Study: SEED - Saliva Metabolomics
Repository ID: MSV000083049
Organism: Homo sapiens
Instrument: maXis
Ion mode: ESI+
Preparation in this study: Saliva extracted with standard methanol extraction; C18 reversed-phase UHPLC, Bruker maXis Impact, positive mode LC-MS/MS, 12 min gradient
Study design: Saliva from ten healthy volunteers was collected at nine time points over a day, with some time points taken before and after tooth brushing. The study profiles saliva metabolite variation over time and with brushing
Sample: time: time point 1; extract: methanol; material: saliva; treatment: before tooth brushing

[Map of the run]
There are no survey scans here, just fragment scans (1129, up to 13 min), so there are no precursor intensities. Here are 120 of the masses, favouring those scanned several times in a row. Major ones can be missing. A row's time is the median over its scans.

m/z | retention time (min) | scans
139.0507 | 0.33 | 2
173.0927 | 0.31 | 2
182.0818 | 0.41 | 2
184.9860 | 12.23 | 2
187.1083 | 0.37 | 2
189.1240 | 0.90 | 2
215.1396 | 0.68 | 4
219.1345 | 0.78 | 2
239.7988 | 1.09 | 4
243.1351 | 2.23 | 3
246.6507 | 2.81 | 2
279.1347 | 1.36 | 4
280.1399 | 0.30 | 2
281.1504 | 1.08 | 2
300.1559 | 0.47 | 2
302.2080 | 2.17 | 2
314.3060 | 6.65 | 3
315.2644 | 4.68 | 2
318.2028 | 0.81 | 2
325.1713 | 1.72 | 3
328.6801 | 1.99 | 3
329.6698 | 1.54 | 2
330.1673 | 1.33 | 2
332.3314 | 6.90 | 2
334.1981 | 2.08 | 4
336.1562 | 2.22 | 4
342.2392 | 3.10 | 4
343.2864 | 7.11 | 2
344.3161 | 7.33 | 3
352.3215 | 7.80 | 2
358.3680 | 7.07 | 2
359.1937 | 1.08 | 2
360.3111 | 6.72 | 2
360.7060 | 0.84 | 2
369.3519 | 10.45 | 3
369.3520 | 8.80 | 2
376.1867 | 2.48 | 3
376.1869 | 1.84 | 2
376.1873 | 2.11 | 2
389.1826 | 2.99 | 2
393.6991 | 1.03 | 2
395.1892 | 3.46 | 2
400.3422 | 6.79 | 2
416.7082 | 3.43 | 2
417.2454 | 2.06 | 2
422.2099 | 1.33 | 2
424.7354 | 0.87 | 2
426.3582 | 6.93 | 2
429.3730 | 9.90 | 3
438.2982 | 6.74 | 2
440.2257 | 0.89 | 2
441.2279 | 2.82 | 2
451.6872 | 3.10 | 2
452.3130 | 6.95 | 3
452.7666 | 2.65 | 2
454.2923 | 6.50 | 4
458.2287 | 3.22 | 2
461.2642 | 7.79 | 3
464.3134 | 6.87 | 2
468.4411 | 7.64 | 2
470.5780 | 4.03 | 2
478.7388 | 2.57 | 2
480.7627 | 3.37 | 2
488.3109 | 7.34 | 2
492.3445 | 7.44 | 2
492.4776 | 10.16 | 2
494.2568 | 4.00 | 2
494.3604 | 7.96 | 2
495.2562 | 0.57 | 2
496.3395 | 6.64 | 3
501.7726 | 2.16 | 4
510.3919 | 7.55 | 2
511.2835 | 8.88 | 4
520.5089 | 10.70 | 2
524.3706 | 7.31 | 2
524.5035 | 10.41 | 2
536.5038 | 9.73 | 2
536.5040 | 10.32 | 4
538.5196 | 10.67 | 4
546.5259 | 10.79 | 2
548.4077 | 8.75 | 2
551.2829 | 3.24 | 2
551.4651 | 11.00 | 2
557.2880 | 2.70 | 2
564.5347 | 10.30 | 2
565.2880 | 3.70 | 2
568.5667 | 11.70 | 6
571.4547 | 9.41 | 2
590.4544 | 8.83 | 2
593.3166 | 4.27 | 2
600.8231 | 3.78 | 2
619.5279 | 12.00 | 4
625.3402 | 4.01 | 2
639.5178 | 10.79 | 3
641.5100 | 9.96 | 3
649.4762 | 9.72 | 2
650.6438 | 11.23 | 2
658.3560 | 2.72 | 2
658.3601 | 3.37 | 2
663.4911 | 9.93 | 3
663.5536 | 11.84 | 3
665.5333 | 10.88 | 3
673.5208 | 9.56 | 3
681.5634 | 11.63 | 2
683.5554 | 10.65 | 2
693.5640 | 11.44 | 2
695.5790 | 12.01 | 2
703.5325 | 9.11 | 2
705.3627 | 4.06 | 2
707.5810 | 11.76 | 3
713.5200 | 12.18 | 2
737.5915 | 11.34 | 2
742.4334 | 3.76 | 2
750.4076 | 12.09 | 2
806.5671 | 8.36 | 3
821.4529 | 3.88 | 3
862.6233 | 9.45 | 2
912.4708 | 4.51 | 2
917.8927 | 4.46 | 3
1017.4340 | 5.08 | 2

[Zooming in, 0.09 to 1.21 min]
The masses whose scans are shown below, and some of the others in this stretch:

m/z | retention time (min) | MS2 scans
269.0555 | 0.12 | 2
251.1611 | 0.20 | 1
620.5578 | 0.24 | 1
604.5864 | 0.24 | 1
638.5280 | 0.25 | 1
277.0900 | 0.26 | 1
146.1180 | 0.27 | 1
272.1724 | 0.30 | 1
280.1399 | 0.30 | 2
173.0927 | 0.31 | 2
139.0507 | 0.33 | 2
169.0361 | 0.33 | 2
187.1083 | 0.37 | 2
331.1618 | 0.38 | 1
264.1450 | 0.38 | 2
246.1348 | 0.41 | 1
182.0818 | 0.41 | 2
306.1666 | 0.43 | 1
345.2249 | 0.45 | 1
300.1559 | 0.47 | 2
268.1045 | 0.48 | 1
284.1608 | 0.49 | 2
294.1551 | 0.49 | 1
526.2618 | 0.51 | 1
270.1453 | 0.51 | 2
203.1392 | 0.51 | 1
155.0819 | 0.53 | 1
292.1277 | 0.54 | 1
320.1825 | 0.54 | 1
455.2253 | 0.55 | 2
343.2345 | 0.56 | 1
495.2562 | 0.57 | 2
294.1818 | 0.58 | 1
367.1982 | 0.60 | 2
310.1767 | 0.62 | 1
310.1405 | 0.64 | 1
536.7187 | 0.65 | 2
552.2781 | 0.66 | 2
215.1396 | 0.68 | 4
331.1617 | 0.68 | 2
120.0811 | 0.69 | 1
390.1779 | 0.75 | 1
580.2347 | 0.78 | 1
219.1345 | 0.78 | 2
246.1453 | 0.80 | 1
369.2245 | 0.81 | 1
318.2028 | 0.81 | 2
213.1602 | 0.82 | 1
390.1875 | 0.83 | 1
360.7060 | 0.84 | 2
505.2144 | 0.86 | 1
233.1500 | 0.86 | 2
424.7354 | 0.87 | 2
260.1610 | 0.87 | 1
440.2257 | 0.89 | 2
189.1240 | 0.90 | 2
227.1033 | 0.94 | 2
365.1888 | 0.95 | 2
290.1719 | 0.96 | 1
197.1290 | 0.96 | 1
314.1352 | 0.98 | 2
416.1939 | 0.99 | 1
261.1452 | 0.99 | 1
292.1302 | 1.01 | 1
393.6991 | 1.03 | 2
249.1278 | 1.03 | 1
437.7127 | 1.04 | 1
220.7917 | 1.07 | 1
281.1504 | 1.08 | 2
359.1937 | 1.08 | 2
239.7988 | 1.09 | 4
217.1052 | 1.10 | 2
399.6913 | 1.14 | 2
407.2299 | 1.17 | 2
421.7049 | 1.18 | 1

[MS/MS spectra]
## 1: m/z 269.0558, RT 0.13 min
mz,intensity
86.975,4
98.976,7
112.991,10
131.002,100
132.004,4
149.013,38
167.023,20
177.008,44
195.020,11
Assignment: Reads as metal adduct ion. Confidence 0.70.

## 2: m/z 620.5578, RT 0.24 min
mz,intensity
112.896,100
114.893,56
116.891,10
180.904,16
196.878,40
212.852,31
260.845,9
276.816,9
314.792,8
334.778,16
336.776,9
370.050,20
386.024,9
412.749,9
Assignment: Reads as inorganic or metal-containing ion. Confidence 0.65.

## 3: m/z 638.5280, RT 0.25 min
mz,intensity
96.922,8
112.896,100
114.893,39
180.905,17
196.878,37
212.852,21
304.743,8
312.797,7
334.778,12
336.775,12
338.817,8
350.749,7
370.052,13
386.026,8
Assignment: Reads as inorganic or metal-containing ion. Confidence 0.65.

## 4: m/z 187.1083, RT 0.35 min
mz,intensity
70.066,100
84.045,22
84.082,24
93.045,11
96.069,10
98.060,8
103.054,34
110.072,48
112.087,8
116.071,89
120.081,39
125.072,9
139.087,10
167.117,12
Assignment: C8H15N2O3+; most likely C8H14N2O3 as [M+H]+. No structure assigned. Confidence 0.91.
Assigned peaks: 70.066 = C4H8N+; 84.045 = C4H6NO+; 84.082 = C5H10N+; 93.045 = C5H5N2+; 98.060 = C5H8NO+; 116.071 = C5H10NO2+; 125.072 = C6H9N2O+; 139.087 = C7H11N2O+
Ranked candidates for C8H14N2O3 [M+H]+: 0.41 Alanyl-proline, CC(N)C(=O)N1CCCC1C(=O)O; 0.59 something else

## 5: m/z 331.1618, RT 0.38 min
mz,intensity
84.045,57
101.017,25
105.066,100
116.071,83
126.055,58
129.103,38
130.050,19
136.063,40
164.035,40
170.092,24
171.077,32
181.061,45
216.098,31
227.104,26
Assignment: Tentatively Ser-Gln-Pro, NC(=O)CCC(NC(=O)C(N)CO)C(=O)N1CCCC1C(=O)O or a related isomer (C13H22N4O6, [M+H]+). Confidence 0.65.
Assigned peaks: 84.045 = C4H6NO+; 105.066 = C3H9N2O2+; 116.071 = C5H10NO2+; 126.055 = C6H8NO2+; 129.103 = C6H13N2O+; 130.050 = C5H8NO3+; 136.063 = C7H8N2O+•; 164.035 = C8H6NO3+; 170.092 = C7H12N3O2+; 171.077 = C7H11N2O3+; 181.061 = C8H9N2O3+; 216.098 = C8H14N3O4+; 227.104 = C10H15N2O4+

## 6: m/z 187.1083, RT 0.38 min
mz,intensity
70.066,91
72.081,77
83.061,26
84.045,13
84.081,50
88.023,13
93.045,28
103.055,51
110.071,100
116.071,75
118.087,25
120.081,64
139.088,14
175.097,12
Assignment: Best ion formula, uncertain: C8H15N2O3+. Confidence 0.66. Class: Carboxylic acids and derivatives.
Assigned peaks: 70.066 = C4H8N+; 72.081 = C4H10N+; 83.061 = C4H7N2+; 84.045 = C4H6NO+; 84.081 = C5H10N+; 93.045 = C5H5N2+; 116.071 = C5H10NO2+; 118.087 = C5H12NO2+; 139.088 = C7H11N2O+
Ranked candidates for C8H14N2O3 [M+H]+: 0.11 Alanyl-proline, CC(N)C(=O)N1CCCC1C(=O)O; 0.89 something else

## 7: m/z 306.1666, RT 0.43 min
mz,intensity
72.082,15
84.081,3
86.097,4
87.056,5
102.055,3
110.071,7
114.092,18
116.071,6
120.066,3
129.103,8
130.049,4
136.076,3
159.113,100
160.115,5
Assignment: C12H24N3O6+; most likely C12H23N3O6 as [M+H]+. No structure assigned. Confidence 0.95. Class: Carboxylic acids and derivatives.
Assigned peaks: 72.082 = C4H10N+; 86.097 = C5H12N+; 87.056 = C3H7N2O+; 110.071 = C5H8N3+; 114.092 = C6H12NO+; 116.071 = C5H10NO2+; 129.103 = C6H13N2O+; 159.113 = C7H15N2O2+
Ranked candidates for C12H23N3O6 [M+H]+: 0.25 Ser-Val-Thr, CC(C)C(NC(=O)C(N)CO)C(=O)NC(C(=O)O)C(C)O; 0.75 something else

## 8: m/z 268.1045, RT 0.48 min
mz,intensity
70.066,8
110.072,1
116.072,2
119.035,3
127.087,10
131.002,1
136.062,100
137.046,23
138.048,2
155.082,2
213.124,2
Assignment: Adenosine, Nc1ncnc2c1ncn2C1OC(CO)C(O)C1O; C10H13N5O4, [M+H]+. No standard was run. Confidence 0.90. Class: Purine nucleosides.
Assigned peaks: 70.066 = C4H8N+; 127.087 = C6H11N2O+; 136.062 = C5H6N5+ protonated adenine; 137.046 = C5H5N4O+
Ranked candidates for C10H13N5O4 [M+H]+: 0.90 Adenosine, Nc1ncnc2c1ncn2C1OC(CO)C(O)C1O; 0.10 something else

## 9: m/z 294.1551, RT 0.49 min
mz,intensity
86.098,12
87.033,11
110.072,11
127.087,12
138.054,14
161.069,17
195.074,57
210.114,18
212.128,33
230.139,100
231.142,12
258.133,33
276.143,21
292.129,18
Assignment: C12H24NO7+; most likely C12H23NO7 as [M+H]+. No structure assigned. Confidence 0.78.
Assigned peaks: 210.114 = C11H16NO3+; 212.128 = C11H18NO3+; 230.139 = C11H20NO4+; 258.133 = C12H20NO5+; 276.143 = C12H22NO6+

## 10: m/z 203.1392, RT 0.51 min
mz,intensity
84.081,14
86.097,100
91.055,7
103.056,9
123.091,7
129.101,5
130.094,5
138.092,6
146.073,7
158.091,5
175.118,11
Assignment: C9H19N2O3+; most likely C9H18N2O3 as [M+H]+. No structure assigned. Confidence 0.93.
Assigned peaks: 84.081 = C5H10N+; 86.097 = C5H12N+; 91.055 = C7H7+; 138.092 = C8H12NO+

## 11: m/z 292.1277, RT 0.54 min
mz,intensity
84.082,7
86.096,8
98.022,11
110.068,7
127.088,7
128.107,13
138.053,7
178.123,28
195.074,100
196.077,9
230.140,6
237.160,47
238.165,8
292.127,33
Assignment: Tentatively Gly-Pro-Pro, NCC(=O)N1CCCC1C(=O)N1CCCC1C(=O)O or a related isomer (C12H19N3O4, [M+Na]+). Confidence 0.64.
Assigned peaks: 86.096 = C5H12N+; 98.022 = C2H5NNaO2+; 127.088 = C6H11N2O+; 128.107 = C7H14NO+; 138.053 = C5H9NNaO2+; 178.123 = C11H16NO+; 195.074 = C7H12N2NaO3+; 292.127 = C12H19N3NaO4+ (precursor)

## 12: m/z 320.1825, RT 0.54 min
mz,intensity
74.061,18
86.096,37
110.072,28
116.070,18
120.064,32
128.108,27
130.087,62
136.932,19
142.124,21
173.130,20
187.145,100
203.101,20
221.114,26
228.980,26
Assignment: Low-mass fragments fit 142.124 C8H16NO+, 130.087 C6H12NO2+, 128.108 C7H14NO+, 116.070 C5H10NO2+, 86.096 C5H12N+, 74.061 C3H8NO+. Possible markers: 86.096 (leucine or isoleucine immonium).

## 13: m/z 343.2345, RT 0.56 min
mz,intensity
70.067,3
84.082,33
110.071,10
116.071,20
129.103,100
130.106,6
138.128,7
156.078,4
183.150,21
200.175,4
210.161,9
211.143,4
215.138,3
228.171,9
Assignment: Tentatively Lys-Val-Pro, CC(C)C(NC(=O)C(N)CCCCN)C(=O)N1CCCC1C(=O)O or a related isomer (C16H30N4O4, [M+H]+). Confidence 0.66. Class: Carboxylic acids and derivatives.
Assigned peaks: 84.082 = C5H10N+; 110.071 = C5H8N3+; 116.071 = C5H10NO2+; 129.103 = C6H13N2O+; 138.128 = C9H16N+; 183.150 = C10H19N2O+; 200.175 = C10H22N3O+; 210.161 = C11H20N3O+; 228.171 = C11H22N3O2+

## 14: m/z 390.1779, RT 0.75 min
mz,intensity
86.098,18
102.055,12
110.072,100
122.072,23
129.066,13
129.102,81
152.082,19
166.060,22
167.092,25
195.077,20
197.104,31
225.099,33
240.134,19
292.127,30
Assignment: Best ion formula, uncertain: C18H24N5O5+. Confidence 0.59.
Assigned peaks: 102.055 = C4H8NO2+; 110.072 = C5H8N3+; 122.072 = C6H8N3+; 129.066 = C5H9N2O2+; 129.102 = C6H13N2O+; 152.082 = C7H10N3O+; 195.077 = C9H11N2O3+; 197.104 = C8H13N4O2+; 225.099 = C9H13N4O3+; 240.134 = C11H18N3O3+
Ranked candidates for C18H23N5O5 [M+H]+: 0.23 NC(CO)C(=O)NC(Cc1cnc[nH]1)C(=O)NC(Cc1ccccc1)C(=O)O; 0.09 NC(Cc1cnc[nH]1)C(=O)NC(CO)C(=O)NC(Cc1ccccc1)C(=O)O; 0.68 something else

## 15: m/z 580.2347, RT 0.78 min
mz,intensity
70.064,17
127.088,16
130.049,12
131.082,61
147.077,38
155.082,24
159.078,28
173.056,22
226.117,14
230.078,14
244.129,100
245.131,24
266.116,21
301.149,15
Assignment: Low-mass fragments fit 173.056 C6H9N2O4+, 131.082 C5H11N2O2+.

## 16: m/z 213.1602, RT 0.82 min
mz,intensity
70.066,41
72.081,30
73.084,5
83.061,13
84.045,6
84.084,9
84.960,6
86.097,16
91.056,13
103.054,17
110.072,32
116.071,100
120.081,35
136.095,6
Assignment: Composition C11H21N2O2+; not identified further. Confidence 0.99. Class: Carboxylic acids and derivatives.
Assigned peaks: 70.066 = C4H8N+; 72.081 = C4H10N+; 83.061 = C4H7N2+; 84.045 = C4H6NO+; 86.097 = C5H12N+; 103.054 = C8H7+; 116.071 = C5H10NO2+; 120.081 = C8H10N+

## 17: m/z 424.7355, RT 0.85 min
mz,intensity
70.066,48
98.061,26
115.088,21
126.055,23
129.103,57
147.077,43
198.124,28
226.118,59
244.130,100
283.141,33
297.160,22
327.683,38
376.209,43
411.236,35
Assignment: Low-mass fragments fit 147.077 C5H11N2O3+, 115.088 C5H11N2O+, 98.061 C5H8NO+, 70.066 C4H8N+. Possible markers: 70.066 (proline immonium).

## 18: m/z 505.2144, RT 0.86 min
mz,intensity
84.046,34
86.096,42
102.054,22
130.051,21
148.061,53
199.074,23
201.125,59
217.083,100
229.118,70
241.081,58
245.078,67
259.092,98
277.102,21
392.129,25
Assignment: C20H33N4O11+; most likely C20H32N4O11 as [M+H]+. No structure assigned. Confidence 0.96.
Assigned peaks: 86.096 = C5H12N+; 130.051 = C5H8NO3+; 148.061 = C5H10NO4+; 199.074 = C11H9N3O+•; 201.125 = C9H17N2O3+; 217.083 = C8H13N2O5+; 229.118 = C10H17N2O4+; 241.081 = C10H13N2O5+; 245.078 = C9H13N2O6+; 259.092 = C10H15N2O6+; 392.129 = C14H22N3O10+
Ranked candidates for C20H32N4O11 [M+H]+: 0.15 CCC(C)C(N)C(=O)NC(CC(=O)O)C(=O)NC(CCC(=O)O)C(=O)NC(CCC(=O)O)C(=O)O (in silico); 0.85 something else

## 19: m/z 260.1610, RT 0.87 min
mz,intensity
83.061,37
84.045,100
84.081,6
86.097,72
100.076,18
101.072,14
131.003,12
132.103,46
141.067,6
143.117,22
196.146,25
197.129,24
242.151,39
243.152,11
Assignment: C11H22N3O4+; most likely C11H21N3O4 as [M+H]+. No structure assigned. Confidence 0.95.
Assigned peaks: 83.061 = C4H7N2+; 84.045 = C4H6NO+; 84.081 = C5H10N+; 86.097 = C5H12N+; 100.076 = C5H10NO+; 132.103 = C6H14NO2+; 143.117 = C7H15N2O+; 196.146 = C10H18N3O+; 197.129 = C10H17N2O2+; 242.151 = C11H20N3O3+
Ranked candidates for C11H21N3O4 [M+H]+: 0.13 Gln-Ile, CCC(C)C(NC(=O)C(N)CCC(N)=O)C(=O)O; 0.04 Gln-Leu, CC(C)CC(NC(=O)C(N)CCC(N)=O)C(=O)O; 0.83 something else

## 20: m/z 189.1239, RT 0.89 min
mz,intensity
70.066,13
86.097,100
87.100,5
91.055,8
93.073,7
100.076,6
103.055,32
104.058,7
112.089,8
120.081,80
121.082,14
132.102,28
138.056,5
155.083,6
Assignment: C8H17N2O3+; most likely C8H16N2O3 as [M+H]+. No structure assigned. Confidence 0.98.
Assigned peaks: 70.066 = C4H8N+; 86.097 = C5H12N+; 91.055 = C7H7+; 100.076 = C5H10NO+; 132.102 = C6H14NO2+; 155.083 = C7H11N2O2+
Ranked candidates for C8H16N2O3 [M+H]+: 0.24 Gly-Leu, CC(C)CC(NC(=O)CN)C(=O)O; 0.08 Gly-Ile, CCC(C)C(NC(=O)CN)C(=O)O; 0.68 something else

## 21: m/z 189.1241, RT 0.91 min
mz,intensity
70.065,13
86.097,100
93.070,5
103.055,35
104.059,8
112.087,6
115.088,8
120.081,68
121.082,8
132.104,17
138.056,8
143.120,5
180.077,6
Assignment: C8H17N2O3+; most likely C8H16N2O3 as [M+H]+. No structure assigned.

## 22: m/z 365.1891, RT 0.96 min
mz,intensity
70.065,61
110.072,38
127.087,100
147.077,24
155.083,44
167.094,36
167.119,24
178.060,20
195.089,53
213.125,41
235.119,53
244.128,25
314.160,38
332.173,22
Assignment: Low-mass fragments fit 167.119 C9H15N2O+, 147.077 C5H11N2O3+, 70.065 C4H8N+. Possible markers: 70.065 (proline immonium).

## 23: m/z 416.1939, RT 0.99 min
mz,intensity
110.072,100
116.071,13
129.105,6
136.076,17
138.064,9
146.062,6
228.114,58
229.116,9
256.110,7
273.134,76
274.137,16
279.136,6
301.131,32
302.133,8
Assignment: Best ion formula, uncertain: C20H26N5O5+. Confidence 0.59.
Assigned peaks: 110.072 = C5H8N3+; 116.071 = C5H10NO2+; 136.076 = C8H10NO+; 228.114 = C13H14N3O+; 273.134 = C14H17N4O2+; 279.136 = C14H19N2O4+; 301.131 = C15H17N4O3+
Ranked candidates for C20H25N5O5 [M+H]+: 0.40 NC(Cc1cnc[nH]1)C(=O)NC(Cc1ccc(O)cc1)C(=O)N1CCCC1C(=O)O; 0.07 NC(Cc1ccc(O)cc1)C(=O)NC(Cc1cnc[nH]1)C(=O)N1CCCC1C(=O)O; 0.53 something else

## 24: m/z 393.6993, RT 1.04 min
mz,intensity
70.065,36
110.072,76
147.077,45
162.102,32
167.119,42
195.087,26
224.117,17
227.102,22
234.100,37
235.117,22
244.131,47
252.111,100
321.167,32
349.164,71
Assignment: Low-mass fragments fit 167.119 C9H15N2O+, 147.077 C5H11N2O3+, 70.065 C4H8N+. Possible markers: 70.065 (proline immonium).

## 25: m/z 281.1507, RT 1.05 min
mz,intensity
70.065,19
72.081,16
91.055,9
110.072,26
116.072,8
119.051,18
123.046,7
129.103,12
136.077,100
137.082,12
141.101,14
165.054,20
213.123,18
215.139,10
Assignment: C14H21N2O4+; most likely C14H20N2O4 as [M+H]+. No structure assigned. Confidence 0.90.
Assigned peaks: 70.065 = C4H8N+; 72.081 = C4H10N+; 91.055 = C7H7+; 129.103 = C6H13N2O+; 136.077 = C8H10NO+; 165.054 = C9H9O3+; 215.139 = C10H19N2O3+

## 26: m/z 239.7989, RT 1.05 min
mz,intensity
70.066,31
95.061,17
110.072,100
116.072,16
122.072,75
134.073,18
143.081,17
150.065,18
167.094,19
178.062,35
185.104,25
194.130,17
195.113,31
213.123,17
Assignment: No annotation.

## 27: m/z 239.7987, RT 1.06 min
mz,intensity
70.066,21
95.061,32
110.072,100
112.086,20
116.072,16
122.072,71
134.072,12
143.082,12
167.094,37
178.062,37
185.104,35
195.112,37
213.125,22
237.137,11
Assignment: Unknown.

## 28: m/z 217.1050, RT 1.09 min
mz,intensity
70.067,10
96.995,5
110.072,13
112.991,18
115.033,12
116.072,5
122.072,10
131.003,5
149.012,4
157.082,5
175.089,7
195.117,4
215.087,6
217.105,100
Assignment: Not annotated.

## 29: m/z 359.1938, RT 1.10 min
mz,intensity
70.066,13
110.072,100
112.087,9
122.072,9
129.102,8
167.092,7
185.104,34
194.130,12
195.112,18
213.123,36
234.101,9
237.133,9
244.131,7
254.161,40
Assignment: No annotation.

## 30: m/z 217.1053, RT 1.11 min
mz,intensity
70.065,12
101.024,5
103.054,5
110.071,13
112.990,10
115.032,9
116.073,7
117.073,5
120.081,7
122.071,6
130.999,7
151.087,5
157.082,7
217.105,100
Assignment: Best ion formula, uncertain: C13H14NO2+. The selected precursor is its M+1 isotope peak.

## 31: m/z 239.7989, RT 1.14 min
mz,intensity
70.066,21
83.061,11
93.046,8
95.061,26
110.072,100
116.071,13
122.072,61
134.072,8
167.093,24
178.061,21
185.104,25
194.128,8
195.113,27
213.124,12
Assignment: Unassigned.

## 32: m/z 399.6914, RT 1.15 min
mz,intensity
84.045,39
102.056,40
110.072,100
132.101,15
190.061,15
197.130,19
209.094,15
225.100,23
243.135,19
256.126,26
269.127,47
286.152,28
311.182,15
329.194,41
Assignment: Low-mass fragments fit 84.045 C4H6NO+. Possible markers: 84.045 (glutamate or glutamine fragment).

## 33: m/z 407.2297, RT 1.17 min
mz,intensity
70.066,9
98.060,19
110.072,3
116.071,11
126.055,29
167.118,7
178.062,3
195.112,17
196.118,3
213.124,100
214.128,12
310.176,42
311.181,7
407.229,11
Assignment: C20H31N4O5+; most likely C20H30N4O5 as [M+H]+. No structure assigned. Confidence 0.99.
Assigned peaks: 70.066 = C4H8N+; 98.060 = C5H8NO+; 116.071 = C5H10NO2+; 126.055 = C6H8NO2+; 167.118 = C9H15N2O+; 195.112 = C10H15N2O2+; 213.124 = C10H17N2O3+; 310.176 = C15H24N3O4+; 407.229 = C20H31N4O5+ (precursor)
Ranked candidates for C20H30N4O5 [M+H]+: 0.22 O=C(O)C1CCCN1C(=O)C1CCCN1C(=O)C1CCCN1C(=O)C1CCCN1 (in silico); 0.04 O=C(OC(=O)C1CCCN1C(=O)C1CCCN1)C1CCCN1C(=O)C1CCCN1; 0.74 something else

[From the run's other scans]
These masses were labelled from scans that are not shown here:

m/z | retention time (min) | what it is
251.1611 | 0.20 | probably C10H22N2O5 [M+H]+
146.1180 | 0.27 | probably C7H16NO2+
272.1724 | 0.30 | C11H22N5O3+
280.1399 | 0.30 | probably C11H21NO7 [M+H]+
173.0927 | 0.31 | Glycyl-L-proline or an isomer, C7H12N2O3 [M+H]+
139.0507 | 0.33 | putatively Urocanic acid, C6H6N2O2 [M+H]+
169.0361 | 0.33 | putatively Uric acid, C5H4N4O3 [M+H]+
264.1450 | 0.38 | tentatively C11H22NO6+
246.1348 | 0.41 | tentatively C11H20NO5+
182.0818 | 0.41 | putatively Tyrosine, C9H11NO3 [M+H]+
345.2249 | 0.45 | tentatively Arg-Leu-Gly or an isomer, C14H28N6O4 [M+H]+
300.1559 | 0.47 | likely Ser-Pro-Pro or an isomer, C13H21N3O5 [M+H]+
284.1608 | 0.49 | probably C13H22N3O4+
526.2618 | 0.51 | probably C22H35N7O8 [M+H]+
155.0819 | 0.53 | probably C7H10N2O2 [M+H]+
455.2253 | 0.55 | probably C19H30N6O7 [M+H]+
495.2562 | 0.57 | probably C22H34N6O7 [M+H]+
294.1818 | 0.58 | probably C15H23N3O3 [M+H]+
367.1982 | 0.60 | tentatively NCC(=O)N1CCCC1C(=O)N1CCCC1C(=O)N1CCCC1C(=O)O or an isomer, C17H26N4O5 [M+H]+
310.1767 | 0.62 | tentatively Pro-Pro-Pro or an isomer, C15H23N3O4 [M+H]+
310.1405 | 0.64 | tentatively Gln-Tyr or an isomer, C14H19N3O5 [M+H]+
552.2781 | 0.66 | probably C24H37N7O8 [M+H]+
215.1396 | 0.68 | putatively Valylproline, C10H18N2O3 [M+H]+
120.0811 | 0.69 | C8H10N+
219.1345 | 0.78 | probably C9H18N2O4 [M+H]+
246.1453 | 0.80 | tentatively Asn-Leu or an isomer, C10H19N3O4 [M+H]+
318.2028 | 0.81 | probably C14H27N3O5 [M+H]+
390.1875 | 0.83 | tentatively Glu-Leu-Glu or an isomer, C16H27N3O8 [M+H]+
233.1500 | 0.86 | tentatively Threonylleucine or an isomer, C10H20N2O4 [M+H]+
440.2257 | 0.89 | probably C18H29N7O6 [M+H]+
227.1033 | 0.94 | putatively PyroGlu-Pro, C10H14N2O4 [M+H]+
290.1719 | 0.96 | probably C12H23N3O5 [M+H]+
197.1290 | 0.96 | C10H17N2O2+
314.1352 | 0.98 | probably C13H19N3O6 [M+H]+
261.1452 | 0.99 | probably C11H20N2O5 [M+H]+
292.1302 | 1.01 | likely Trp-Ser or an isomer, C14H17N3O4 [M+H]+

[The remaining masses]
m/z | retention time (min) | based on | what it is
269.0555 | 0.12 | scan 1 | probably a metal adduct ion
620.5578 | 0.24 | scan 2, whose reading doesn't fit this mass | unlabelled
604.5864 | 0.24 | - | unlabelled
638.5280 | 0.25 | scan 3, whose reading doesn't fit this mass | unlabelled
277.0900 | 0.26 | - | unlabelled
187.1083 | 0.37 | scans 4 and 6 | probably C8H14N2O3 [M+H]+
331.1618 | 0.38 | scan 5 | tentatively Ser-Gln-Pro or an isomer, C13H22N4O6 [M+H]+
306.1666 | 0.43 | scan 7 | probably C12H23N3O6 [M+H]+
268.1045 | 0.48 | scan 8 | Adenosine, C10H13N5O4 [M+H]+
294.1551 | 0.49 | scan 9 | probably C12H23NO7 [M+H]+
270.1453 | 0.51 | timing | probably [M+H]+ of the molecule that gives 292.1277 (tentatively Gly-Pro-Pro or an isomer)
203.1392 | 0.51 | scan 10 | probably C9H18N2O3 [M+H]+
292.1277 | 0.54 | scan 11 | tentatively Gly-Pro-Pro or an isomer, C12H19N3O4 [M+Na]+
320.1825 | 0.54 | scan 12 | unlabelled
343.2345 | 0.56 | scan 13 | tentatively Lys-Val-Pro or an isomer, C16H30N4O4 [M+H]+
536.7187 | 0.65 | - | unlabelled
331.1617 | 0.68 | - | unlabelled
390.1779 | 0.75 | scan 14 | tentatively C18H24N5O5+
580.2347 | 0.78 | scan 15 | unlabelled
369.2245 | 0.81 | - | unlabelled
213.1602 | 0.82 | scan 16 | C11H21N2O2+
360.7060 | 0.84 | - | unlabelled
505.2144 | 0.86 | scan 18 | probably C20H32N4O11 [M+H]+
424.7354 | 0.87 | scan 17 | unlabelled
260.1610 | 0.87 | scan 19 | probably C11H21N3O4 [M+H]+
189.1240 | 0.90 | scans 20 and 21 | probably C8H16N2O3 [M+H]+
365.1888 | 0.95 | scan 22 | unlabelled
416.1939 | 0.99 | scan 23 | tentatively C20H26N5O5+
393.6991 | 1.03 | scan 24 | unlabelled
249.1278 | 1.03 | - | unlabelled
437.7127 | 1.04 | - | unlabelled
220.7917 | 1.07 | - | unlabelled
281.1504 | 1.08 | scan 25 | probably C14H20N2O4 [M+H]+
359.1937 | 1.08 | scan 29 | unlabelled
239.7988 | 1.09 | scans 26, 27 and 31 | unlabelled
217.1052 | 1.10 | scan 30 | perhaps an isotope peak of C13H14NO2+
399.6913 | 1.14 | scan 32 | unlabelled
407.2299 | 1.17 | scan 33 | probably C20H30N4O5 [M+H]+
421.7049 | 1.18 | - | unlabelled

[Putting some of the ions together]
- At 0.54 min, 2 masses probably come from one molecule, tentatively Gly-Pro-Pro or an isomer (C12H19N3O4): 292.1277 [M+Na]+ and 270.1453 [M+H]+.